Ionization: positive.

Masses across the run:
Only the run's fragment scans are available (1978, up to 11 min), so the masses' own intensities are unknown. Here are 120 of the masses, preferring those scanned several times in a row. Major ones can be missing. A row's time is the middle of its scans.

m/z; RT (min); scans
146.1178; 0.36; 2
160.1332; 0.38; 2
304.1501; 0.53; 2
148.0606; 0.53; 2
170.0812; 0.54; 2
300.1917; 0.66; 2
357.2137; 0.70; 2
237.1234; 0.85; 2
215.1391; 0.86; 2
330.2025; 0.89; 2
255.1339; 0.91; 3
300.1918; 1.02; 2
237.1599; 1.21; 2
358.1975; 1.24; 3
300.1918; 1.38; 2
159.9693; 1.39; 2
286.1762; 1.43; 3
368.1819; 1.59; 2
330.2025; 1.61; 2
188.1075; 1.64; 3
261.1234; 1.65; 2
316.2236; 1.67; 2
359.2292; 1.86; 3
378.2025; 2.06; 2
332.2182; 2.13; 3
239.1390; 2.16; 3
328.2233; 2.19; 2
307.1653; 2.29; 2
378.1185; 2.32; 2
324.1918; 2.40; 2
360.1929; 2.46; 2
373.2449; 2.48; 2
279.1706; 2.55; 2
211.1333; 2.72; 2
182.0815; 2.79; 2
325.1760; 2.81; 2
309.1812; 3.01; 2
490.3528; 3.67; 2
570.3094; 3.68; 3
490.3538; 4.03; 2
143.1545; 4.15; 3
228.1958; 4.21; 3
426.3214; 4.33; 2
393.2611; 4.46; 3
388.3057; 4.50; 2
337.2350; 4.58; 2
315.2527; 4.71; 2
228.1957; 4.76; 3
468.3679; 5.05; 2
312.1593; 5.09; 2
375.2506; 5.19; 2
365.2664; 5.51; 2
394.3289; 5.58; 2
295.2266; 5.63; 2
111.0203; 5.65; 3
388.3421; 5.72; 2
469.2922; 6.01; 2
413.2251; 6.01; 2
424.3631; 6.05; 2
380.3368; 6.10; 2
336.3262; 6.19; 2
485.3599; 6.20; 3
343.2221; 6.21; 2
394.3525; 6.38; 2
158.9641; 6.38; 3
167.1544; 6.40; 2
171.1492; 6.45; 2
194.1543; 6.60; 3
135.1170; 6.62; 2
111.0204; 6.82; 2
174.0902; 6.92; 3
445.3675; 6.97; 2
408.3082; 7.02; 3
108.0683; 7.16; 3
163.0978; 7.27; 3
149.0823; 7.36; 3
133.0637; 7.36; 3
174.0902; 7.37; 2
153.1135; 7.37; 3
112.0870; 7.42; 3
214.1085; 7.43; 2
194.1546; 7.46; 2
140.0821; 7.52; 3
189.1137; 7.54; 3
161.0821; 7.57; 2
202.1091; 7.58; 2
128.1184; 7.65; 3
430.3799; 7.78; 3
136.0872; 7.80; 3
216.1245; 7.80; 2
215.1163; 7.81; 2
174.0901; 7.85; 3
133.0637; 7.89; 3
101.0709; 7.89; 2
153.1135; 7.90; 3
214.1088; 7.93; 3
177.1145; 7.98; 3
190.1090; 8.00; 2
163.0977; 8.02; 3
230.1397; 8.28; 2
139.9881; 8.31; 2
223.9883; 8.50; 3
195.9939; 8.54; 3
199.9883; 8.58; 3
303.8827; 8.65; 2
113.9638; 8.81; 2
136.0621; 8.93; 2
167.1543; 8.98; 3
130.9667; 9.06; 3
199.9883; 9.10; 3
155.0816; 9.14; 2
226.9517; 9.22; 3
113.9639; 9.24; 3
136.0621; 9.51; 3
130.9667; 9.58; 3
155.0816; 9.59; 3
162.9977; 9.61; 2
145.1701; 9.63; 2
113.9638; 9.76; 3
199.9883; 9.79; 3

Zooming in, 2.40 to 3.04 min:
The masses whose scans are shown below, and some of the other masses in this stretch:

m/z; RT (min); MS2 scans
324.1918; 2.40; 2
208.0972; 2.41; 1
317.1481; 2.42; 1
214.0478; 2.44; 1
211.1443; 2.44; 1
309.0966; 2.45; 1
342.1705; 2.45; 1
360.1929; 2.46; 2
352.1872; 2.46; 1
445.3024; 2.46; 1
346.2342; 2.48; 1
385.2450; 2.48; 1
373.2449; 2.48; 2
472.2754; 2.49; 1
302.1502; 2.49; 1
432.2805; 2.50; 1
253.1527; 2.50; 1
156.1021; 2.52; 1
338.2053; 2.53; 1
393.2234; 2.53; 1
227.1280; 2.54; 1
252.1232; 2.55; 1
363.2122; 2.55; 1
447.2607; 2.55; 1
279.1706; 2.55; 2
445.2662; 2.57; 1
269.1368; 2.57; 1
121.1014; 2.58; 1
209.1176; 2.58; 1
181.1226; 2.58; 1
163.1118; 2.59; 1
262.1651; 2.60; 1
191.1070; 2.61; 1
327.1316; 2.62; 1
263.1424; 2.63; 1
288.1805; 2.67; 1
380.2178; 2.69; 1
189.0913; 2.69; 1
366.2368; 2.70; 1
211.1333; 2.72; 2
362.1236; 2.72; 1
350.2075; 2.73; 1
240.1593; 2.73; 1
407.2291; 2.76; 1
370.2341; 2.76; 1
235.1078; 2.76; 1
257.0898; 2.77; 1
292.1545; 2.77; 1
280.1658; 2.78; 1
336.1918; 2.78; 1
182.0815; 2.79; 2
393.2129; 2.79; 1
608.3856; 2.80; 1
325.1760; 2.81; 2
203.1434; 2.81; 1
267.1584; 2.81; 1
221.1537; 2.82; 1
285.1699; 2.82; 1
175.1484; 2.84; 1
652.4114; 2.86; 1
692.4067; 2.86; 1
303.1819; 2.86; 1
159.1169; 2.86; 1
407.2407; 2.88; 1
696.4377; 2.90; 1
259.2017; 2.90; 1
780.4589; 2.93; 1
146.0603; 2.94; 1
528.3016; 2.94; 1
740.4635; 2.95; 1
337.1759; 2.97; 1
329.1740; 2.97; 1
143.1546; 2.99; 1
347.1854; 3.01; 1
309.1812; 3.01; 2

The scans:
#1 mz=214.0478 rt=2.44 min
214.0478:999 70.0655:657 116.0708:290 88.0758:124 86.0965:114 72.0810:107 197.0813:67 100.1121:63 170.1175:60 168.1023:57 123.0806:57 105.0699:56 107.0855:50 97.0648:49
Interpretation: Ion formula probably C10H9NNaO3+. The call may need more than this one scan.

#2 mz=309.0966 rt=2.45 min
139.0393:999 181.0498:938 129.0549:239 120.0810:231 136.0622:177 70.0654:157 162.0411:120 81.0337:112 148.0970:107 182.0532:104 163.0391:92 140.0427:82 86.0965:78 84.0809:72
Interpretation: Fragments with one fitting formula: 162.0411 C6H4N5O+, 148.0970 C6H14NO3+, 139.0393 C7H7O3+, 136.0622 C5H6N5+, 129.0549 C6H9O3+, 120.0810 C8H10N+, 86.0965 C5H12N+, 84.0809 C5H10N+, 81.0337 C5H5O+, 70.0654 C4H8N+.

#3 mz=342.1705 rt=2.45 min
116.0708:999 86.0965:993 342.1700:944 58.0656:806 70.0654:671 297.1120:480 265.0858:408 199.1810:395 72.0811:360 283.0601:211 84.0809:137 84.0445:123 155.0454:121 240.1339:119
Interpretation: Ion formula C20H24NO4+; adduct and structure open. (p = 1.00). Likely class: Aporphines.
Peak assignments:
m/z 58.0656 C3H8N+
m/z 70.0654 C4H8N+
m/z 72.0811 C4H10N+
m/z 84.0445 C4H6NO+
m/z 84.0809 C5H10N+
m/z 86.0965 C5H12N+
m/z 116.0708 C5H10NO2+
m/z 265.0858 C17H13O3+
m/z 297.1120 C18H17O4+ loss of C2H7N
m/z 342.1700 precursor

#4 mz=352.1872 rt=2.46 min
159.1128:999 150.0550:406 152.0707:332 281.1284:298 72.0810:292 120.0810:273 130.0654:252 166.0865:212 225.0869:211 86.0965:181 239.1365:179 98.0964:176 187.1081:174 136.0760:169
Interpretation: C17H26N3O5+; most likely C17H25N3O5 as [M+H]+. No structure assigned. (p = 0.94).
Possible structures for C17H25N3O5 [M+H]+ (probability):
Val-Ser-Phe, CC(C)C(N)C(=O)NC(CO)C(=O)NC(Cc1ccccc1)C(=O)O, p=15%
Ser-Val-Phe, CC(C)C(NC(=O)C(N)CO)C(=O)NC(Cc1ccccc1)C(=O)O, p=6%
not listed, p=79%
Peak assignments:
m/z 72.0810 C4H10N+
m/z 86.0965 C5H12N+
m/z 98.0964 C6H12N+
m/z 120.0810 C8H10N+
m/z 130.0654 C9H8N+
m/z 136.0760 C8H10NO+
m/z 150.0550 C8H8NO2+
m/z 152.0707 C8H10NO2+
m/z 159.1128 C7H15N2O2+
m/z 166.0865 C9H12NO2+
m/z 187.1081 C8H15N2O3+
m/z 225.0869 C10H13N2O4+
m/z 281.1284 C17H17N2O2+

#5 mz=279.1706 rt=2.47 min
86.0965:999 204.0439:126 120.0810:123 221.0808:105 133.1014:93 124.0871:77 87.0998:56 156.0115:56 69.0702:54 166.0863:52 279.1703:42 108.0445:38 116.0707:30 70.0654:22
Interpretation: C15H23N2O3+; most likely C15H22N2O3 as [M+H]+. No structure assigned. (p = 0.97). Likely class: Carboxylic acids and derivatives.
Possible structures for C15H22N2O3 [M+H]+ (probability):
H-Ile-Phe, CCC(C)C(N)C(=O)NC(Cc1ccccc1)C(=O)O, p=16%
H-Leu-Phe-OH, CC(C)CC(N)C(=O)NC(Cc1ccccc1)C(=O)O, p=12%
not listed, p=72%
Peak assignments:
m/z 69.0702 C5H9+
m/z 86.0965 C5H12N+
m/z 120.0810 C8H10N+
m/z 133.1014 C10H13+
m/z 166.0863 C9H12NO2+
m/z 279.1703 precursor

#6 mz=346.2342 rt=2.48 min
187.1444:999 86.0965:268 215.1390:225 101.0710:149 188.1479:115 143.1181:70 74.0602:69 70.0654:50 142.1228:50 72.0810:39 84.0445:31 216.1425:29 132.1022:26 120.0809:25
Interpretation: C16H32N3O5+; most likely C16H31N3O5 as [M+H]+. No structure assigned. (p = 0.97). Likely class: Polypeptides.
Possible structures for C16H31N3O5 [M+H]+ (probability):
Thr-Ile-Ile, CCC(C)C(NC(=O)C(NC(=O)C(N)C(C)O)C(C)CC)C(=O)O, p=13%
Thr-Ile-Leu, CCC(C)C(NC(=O)C(N)C(C)O)C(=O)NC(CC(C)C)C(=O)O, p=7%
Thr-Leu-Ile, CCC(C)C(NC(=O)C(CC(C)C)NC(=O)C(N)C(C)O)C(=O)O, p=5%
not listed, p=75%
Peak assignments:
m/z 70.0654 C4H8N+
m/z 74.0602 C3H8NO+
m/z 86.0965 C5H12N+
m/z 101.0710 C4H9N2O+
m/z 142.1228 C8H16NO+
m/z 143.1181 C7H15N2O+
m/z 187.1444 C9H19N2O2+
m/z 215.1390 C10H19N2O3+

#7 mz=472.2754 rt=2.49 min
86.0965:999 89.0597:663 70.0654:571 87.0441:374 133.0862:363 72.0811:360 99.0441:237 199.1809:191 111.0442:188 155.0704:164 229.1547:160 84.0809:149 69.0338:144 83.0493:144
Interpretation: Ion formula C20H42NO11+; adduct and structure open. A better scan would help confirm this. (p = 0.92).
Peak assignments:
m/z 69.0338 C4H5O+
m/z 83.0493 C5H7O+
m/z 87.0441 C4H7O2+
m/z 89.0597 C4H9O2+
m/z 99.0441 C5H7O2+
m/z 111.0442 C6H7O2+
m/z 133.0862 C6H13O3+
m/z 155.0704 C8H11O3+

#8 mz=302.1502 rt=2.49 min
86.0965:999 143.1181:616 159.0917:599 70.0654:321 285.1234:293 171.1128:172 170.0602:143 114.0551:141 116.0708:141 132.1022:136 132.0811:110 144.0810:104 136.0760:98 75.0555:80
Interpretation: Likely trp-pro, NC(Cc1c[nH]c2ccccc12)C(=O)N1CCCC1C(=O)O or a close isomer (C16H19N3O3, [M+H]+). (p = 0.79). Likely class: Carboxylic acids and derivatives.
Peak assignments:
m/z 70.0654 C4H8N+
m/z 75.0555 C2H7N2O+
m/z 86.0965 C5H12N+
m/z 114.0551 C5H8NO2+
m/z 116.0708 C5H10NO2+
m/z 132.0811 C9H10N+
m/z 132.1022 C6H14NO2+
m/z 136.0760 C8H10NO+
m/z 143.1181 C7H15N2O+
m/z 144.0810 C10H10N+
m/z 159.0917 C10H11N2+
m/z 170.0602 C11H8NO+
m/z 171.1128 C8H15N2O2+
m/z 285.1234 C16H17N2O3+ loss of NH3

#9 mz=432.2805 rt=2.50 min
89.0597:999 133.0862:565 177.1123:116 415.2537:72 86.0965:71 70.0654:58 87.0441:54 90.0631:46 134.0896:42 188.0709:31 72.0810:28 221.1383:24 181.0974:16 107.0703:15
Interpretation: Likely Nonaethylene glycol, OCCOCCOCCOCCOCCOCCOCCOCCOCCO (C18H38O10, [M+NH4]+). (p = 0.86). Likely class: Organooxygen compounds.
Possible structures for C18H38O10 [M+NH4]+ (probability):
Nonaethylene glycol, OCCOCCOCCOCCOCCOCCOCCOCCOCCO, p=86%
not listed, p=14%
Peak assignments:
m/z 87.0441 C4H7O2+
m/z 89.0597 C4H9O2+ from *CCOCCO
m/z 133.0862 C6H13O3+ from *CCOCCOCCO
m/z 177.1123 C8H17O4+ from *CCOCCOCCOCCO
m/z 415.2537 C18H39O10+ loss of NH3

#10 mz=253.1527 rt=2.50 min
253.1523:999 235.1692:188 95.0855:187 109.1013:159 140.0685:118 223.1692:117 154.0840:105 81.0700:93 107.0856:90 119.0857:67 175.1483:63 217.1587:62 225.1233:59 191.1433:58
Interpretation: C11H22N2NaO3+; most likely C11H22N2O3 as [M+Na]+. No structure assigned. This ion alone may not settle the call. (p = 0.78).
Peak assignments:
m/z 81.0700 C6H9+
m/z 95.0855 C7H11+
m/z 107.0856 C8H11+
m/z 109.1013 C8H13+
m/z 119.0857 C9H11+
m/z 140.0685 C5H11NNaO2+
m/z 154.0840 C6H13NNaO2+ loss of C5H9NO
m/z 253.1523 precursor

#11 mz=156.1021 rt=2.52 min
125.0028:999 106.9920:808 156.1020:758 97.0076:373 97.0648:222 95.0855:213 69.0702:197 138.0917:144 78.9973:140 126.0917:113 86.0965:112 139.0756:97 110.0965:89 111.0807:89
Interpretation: C8H14NO2+; most likely C8H13NO2 as [M+H]+. No structure assigned. Much of the strong signal is not assigned to this ion.

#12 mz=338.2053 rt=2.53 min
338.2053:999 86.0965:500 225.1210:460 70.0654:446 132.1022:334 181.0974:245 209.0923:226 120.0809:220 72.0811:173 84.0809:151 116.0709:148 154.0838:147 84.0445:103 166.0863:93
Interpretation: C15H29N3NaO4+; most likely C15H29N3O4 as [M+Na]+. No structure assigned. (p = 0.81).
Peak assignments:
m/z 70.0654 C4H8N+
m/z 72.0811 C4H10N+
m/z 84.0445 C4H6NO+
m/z 84.0809 C5H10N+
m/z 86.0965 C5H12N+
m/z 116.0709 C5H10NO2+
m/z 120.0809 C8H10N+
m/z 132.1022 C6H14NO2+
m/z 154.0838 C6H13NNaO2+
m/z 166.0863 C9H12NO2+
m/z 181.0974 C9H13N2O2+
m/z 225.1210 C9H18N2NaO3+
m/z 338.2053 precursor

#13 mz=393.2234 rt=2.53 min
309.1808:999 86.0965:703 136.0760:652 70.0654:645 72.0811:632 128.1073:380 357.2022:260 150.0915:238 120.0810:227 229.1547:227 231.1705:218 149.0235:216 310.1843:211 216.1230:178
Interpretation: C17H33N2O8+; most likely C17H32N2O8 as [M+H]+. No structure assigned. (p = 0.76). Likely class: Carboxylic acids and derivatives.
Peak assignments:
m/z 70.0654 C4H8N+
m/z 72.0811 C4H10N+
m/z 86.0965 C5H12N+
m/z 120.0810 C8H10N+
m/z 128.1073 C7H14NO+
m/z 136.0760 C8H10NO+
m/z 149.0235 C8H5O3+
m/z 150.0915 C9H12NO+
m/z 216.1230 C10H18NO4+
m/z 229.1547 C11H21N2O3+
m/z 231.1705 C11H23N2O3+
m/z 309.1808 C16H25N2O4+
m/z 357.2022 C17H29N2O6+ loss of 2 H2O

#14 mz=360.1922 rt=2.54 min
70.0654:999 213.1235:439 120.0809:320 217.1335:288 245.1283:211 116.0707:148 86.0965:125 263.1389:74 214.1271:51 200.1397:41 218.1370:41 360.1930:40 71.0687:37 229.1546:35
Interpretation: Likely Phe-Pro-Pro, NC(Cc1ccccc1)C(=O)N1CCCC1C(=O)N1CCCC1C(=O)O or a close isomer (C19H25N3O4, [M+H]+). (p = 0.74). Likely class: Polypeptides.
Peak assignments:
m/z 70.0654 C4H8N+
m/z 86.0965 C5H12N+
m/z 116.0707 C5H10NO2+
m/z 120.0809 C8H10N+
m/z 200.1397 C9H18N3O2+
m/z 213.1235 C10H17N2O3+
m/z 217.1335 C13H17N2O+
m/z 245.1283 C14H17N2O2+
m/z 263.1389 C14H19N2O3+ loss of C5H7NO
m/z 360.1930 precursor

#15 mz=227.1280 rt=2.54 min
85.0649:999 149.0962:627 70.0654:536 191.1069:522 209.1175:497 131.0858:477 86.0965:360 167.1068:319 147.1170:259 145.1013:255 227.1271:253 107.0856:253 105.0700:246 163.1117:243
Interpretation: Losses from the precursor: H2O to 209.1175, 2 H2O to 191.1069, C2H4O2 to 167.1068, CH2O2 + H2O to 163.1117. Fragments with one fitting formula: 163.1117 C11H15O+, 149.0962 C10H13O+, 147.1170 C11H15+, 107.0856 C8H11+, 105.0700 C8H9+, 86.0965 C5H12N+, 85.0649 C5H9O+, 70.0654 C4H8N+.

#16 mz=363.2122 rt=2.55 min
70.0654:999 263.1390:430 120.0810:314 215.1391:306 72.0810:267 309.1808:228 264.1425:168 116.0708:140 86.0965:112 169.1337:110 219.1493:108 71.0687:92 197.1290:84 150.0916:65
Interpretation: Losses from the precursor: 3 H2O to 309.1808. Fragments with one fitting formula: 169.1337 C9H17N2O+, 150.0916 C9H12NO+, 120.0810 C8H10N+, 116.0708 C5H10NO2+, 86.0965 C5H12N+, 72.0810 C4H10N+, 70.0654 C4H8N+. Formula candidates: C16H31N2O7+, score 0.32.

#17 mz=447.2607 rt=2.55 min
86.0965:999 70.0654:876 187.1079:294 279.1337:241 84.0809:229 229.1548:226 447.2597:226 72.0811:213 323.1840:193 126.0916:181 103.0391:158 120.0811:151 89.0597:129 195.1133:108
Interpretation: Fragments with one fitting formula: 126.0916 C7H12NO+, 120.0811 C8H10N+, 103.0391 C4H7O3+, 89.0597 C4H9O2+, 86.0965 C5H12N+, 84.0809 C5H10N+, 72.0811 C4H10N+, 70.0654 C4H8N+. Formula candidates: C23H35N4O5+, score 0.22.

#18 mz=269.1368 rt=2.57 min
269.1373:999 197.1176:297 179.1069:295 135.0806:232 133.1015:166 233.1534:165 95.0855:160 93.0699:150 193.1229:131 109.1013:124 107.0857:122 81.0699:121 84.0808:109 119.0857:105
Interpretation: Fragments with one fitting formula: 135.0806 C9H11O+, 133.1015 C10H13+, 119.0857 C9H11+, 109.1013 C8H13+, 107.0857 C8H11+, 95.0855 C7H11+, 93.0699 C7H9+, 84.0808 C5H10N+, 81.0699 C6H9+.

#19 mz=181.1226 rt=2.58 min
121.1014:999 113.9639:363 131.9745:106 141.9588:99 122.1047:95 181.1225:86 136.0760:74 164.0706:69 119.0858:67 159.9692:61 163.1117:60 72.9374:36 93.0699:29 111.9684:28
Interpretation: C11H17O2+; most likely C11H16O2 as [M+H]+. No structure assigned. (p = 0.75).
Peak assignments:
m/z 119.0858 C9H11+ loss of C2H6O2
m/z 121.1014 C9H13+ loss of C2H4O2
m/z 163.1117 C11H15O+ loss of H2O
m/z 181.1225 precursor

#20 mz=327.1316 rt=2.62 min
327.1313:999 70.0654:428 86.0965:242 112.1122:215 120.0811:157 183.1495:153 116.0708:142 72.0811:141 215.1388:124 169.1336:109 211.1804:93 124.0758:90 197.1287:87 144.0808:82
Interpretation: Ion formula probably C16H20N2NaO4+. This ion alone may not settle the call. (p = 0.61).
Peak assignments:
m/z 70.0654 C4H8N+
m/z 72.0811 C4H10N+
m/z 86.0965 C5H12N+
m/z 112.1122 C7H14N+
m/z 116.0708 C5H10NO2+
m/z 120.0811 C8H10N+
m/z 124.0758 C7H10NO+
m/z 144.0808 C10H10N+
m/z 169.1336 C9H17N2O+
m/z 197.1287 C10H17N2O2+
m/z 327.1313 precursor

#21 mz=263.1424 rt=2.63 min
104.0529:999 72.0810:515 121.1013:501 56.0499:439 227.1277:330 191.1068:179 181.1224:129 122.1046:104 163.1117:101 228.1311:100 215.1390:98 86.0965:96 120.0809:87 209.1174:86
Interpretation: C11H23N2O3S+; most likely C11H22N2O3S as [M+H]+. No structure assigned. (p = 1.00). Likely class: Carboxylic acids and derivatives.
Possible structures for C11H22N2O3S [M+H]+ (probability):
methionylisoleucine, CCC(C)C(NC(=O)C(N)CCSC)C(=O)O, p=26%
Met-Leu, CSCCC(N)C(=O)NC(CC(C)C)C(=O)O, p=7%
not listed, p=67%
Peak assignments:
m/z 56.0499 C3H6N+
m/z 72.0810 C4H10N+
m/z 86.0965 C5H12N+
m/z 104.0529 C4H10NS+
m/z 120.0809 C8H10N+
m/z 121.1013 C9H13+
m/z 163.1117 C11H15O+
m/z 181.1224 C11H17O2+
m/z 215.1390 C10H19N2O3+ loss of CH4S

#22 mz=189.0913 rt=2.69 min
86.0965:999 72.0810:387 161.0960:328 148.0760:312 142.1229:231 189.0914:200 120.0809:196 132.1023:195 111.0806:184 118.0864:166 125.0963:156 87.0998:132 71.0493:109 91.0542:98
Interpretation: Losses from the precursor: CO to 161.0960. Fragments with one fitting formula: 142.1229 C8H16NO+, 125.0963 C8H13O+, 120.0809 C8H10N+, 111.0806 C7H11O+, 91.0542 C7H7+, 86.0965 C5H12N+, 72.0810 C4H10N+, 71.0493 C4H7O+.

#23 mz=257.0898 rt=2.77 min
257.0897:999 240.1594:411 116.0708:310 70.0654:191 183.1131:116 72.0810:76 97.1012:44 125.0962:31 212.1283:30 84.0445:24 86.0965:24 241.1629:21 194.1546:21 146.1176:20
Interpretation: Ion formula C12H14N2NaO3+; adduct and structure open. This ion alone may not settle the call. (p = 0.98).
Peak assignments:
m/z 70.0654 C4H8N+
m/z 72.0810 C4H10N+
m/z 84.0445 C4H6NO+
m/z 116.0708 C5H10NO2+
m/z 125.0962 C8H13O+
m/z 257.0897 precursor

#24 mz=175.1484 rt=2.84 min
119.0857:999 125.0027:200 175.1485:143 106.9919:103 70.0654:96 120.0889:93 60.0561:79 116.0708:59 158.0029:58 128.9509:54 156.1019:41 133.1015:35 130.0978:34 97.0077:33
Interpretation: Ion formula probably C13H19+. May be an in-source fragment. (p = 0.76).
Peak assignments:
m/z 119.0857 C9H11+ loss of C4H8
m/z 175.1485 precursor

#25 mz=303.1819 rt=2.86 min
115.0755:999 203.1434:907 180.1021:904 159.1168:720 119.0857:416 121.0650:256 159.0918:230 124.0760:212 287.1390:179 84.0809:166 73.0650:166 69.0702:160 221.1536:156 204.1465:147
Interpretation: Formula candidates: C16H23N4O2+, score 0.52. The first would be C16H22N4O2 as [M+H]+. Under C16H23N4O2+: fragment formulas: 221.1536 C14H21O2+, 203.1434 C14H19O+, 180.1021 C10H14NO2+, 159.1168 C12H15+, 159.0918 C10H11N2+, 124.0760 C7H10NO+, 121.0650 C8H9O+, 119.0857 C9H11+, 115.0755 C6H11O2+, 84.0809 C5H10N+, 73.0650 C4H9O+, 69.0702 C5H9+.

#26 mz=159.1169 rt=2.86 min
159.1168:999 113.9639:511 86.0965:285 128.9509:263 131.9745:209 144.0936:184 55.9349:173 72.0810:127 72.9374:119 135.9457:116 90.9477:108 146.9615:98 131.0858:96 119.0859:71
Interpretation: Losses from the precursor: C2H4 to 131.0858. Fragments with one fitting formula: 131.0858 C10H11+, 119.0859 C9H11+.

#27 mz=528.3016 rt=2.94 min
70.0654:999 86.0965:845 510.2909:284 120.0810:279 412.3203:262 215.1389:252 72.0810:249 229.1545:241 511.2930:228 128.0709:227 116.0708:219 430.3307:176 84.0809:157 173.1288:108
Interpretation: Losses from the precursor: H2O to 510.2909. Fragments with one fitting formula: 173.1288 C8H17N2O2+, 128.0709 C6H10NO2+, 120.0810 C8H10N+, 116.0708 C5H10NO2+, 86.0965 C5H12N+, 84.0809 C5H10N+, 72.0810 C4H10N+, 70.0654 C4H8N+.

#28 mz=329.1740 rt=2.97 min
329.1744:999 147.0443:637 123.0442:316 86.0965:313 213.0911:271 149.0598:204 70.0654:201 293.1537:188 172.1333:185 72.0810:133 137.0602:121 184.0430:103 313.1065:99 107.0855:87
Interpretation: Losses from the precursor: 2 H2O to 293.1537. Fragments with one fitting formula: 172.1333 C9H18NO2+, 137.0602 C8H9O2+, 123.0442 C7H7O2+, 107.0855 C8H11+, 86.0965 C5H12N+, 72.0810 C4H10N+, 70.0654 C4H8N+.

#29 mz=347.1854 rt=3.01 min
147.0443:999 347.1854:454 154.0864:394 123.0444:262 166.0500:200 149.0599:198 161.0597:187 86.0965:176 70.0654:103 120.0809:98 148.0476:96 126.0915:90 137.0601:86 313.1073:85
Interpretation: Fragments with one fitting formula: 154.0864 C8H12NO2+, 137.0601 C8H9O2+, 126.0915 C7H12NO+, 123.0444 C7H7O2+, 120.0809 C8H10N+, 86.0965 C5H12N+, 70.0654 C4H8N+.

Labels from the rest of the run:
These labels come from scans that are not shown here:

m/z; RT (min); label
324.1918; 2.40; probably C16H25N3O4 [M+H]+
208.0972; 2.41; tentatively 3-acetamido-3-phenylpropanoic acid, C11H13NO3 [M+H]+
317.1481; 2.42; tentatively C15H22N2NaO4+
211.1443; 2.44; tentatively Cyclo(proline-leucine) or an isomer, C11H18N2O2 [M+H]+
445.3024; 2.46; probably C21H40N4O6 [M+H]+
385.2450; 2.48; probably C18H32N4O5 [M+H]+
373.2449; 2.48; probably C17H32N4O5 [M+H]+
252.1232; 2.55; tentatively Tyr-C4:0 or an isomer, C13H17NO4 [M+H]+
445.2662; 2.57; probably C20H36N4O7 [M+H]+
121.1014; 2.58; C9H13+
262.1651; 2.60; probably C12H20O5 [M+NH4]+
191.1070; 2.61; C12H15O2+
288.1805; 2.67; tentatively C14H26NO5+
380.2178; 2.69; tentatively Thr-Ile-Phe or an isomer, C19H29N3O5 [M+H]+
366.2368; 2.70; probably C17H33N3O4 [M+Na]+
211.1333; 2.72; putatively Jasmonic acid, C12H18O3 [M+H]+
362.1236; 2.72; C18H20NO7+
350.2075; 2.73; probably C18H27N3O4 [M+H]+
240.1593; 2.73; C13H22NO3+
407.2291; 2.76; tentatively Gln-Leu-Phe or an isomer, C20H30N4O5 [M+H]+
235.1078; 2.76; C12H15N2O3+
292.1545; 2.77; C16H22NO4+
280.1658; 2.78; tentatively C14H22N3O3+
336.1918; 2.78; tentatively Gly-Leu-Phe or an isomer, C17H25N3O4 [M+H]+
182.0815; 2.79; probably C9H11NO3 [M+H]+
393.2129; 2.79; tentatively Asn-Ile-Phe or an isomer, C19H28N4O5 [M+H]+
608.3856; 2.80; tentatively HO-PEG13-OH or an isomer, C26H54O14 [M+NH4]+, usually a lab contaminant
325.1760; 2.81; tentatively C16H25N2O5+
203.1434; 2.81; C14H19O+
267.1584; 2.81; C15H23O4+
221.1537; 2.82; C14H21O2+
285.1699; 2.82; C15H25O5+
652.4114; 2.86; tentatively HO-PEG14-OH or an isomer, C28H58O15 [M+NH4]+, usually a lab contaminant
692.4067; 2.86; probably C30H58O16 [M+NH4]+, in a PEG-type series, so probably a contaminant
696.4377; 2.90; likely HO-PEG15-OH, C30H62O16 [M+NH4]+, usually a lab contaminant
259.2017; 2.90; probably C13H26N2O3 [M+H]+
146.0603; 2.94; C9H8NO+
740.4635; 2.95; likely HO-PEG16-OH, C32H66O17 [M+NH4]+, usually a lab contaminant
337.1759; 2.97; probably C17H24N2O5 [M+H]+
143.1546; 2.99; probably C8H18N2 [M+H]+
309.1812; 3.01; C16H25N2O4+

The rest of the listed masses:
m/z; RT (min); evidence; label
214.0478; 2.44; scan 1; tentatively C10H9NNaO3+
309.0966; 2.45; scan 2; unassigned
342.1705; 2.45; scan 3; C20H24NO4+
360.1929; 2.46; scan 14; likely Phe-Pro-Pro or an isomer, C19H25N3O4 [M+H]+
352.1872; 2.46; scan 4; probably C17H25N3O5 [M+H]+
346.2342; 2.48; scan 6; probably C16H31N3O5 [M+H]+
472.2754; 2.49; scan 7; probably C20H42NO11+
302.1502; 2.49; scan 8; likely trp-pro or an isomer, C16H19N3O3 [M+H]+
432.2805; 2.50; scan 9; likely Nonaethylene glycol, C18H38O10 [M+NH4]+, usually a lab contaminant
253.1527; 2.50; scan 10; probably C11H22N2O3 [M+Na]+
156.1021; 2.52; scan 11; probably C8H13NO2 [M+H]+ (the spectrum may be mixed)
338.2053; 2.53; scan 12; probably C15H29N3O4 [M+Na]+
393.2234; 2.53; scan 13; probably C17H32N2O8 [M+H]+
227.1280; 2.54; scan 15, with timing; probably [M+H-H2O]+ of the molecule that gives 262.1651 (C12H20O5)
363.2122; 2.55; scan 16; unassigned
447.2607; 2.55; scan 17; unassigned
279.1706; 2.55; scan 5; probably C15H22N2O3 [M+H]+
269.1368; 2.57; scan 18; unassigned
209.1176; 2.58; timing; probably [M+H-2H2O]+ of the molecule that gives 262.1651 (C12H20O5)
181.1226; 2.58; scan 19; probably C11H16O2 [M+H]+
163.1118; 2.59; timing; probably [M+H-H2O]+ of the molecule that gives 181.1226 (C11H16O2)
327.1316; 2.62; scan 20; tentatively C16H20N2NaO4+
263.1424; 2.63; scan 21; probably C11H22N2O3S [M+H]+
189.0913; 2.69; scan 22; unassigned
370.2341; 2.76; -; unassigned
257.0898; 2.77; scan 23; probably C12H14N2NaO3+
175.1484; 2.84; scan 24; tentatively C13H19+
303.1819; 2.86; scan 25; unassigned
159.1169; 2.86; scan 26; unassigned
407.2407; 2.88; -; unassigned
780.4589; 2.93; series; probably a PEG-type polymer or detergent, one of a series with steps of C2H4O
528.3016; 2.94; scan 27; unassigned
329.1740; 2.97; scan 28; unassigned
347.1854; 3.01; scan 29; unassigned

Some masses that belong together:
- At 2.58 min, 2 masses probably come from one molecule, C11H16O2: 181.1226 [M+H]+ and 163.1118 [M+H-H2O]+.
- At 2.60 min, 3 masses probably come from one molecule, C12H20O5: 262.1651 [M+NH4]+, 227.1280 [M+H-H2O]+ and 209.1176 [M+H-2H2O]+.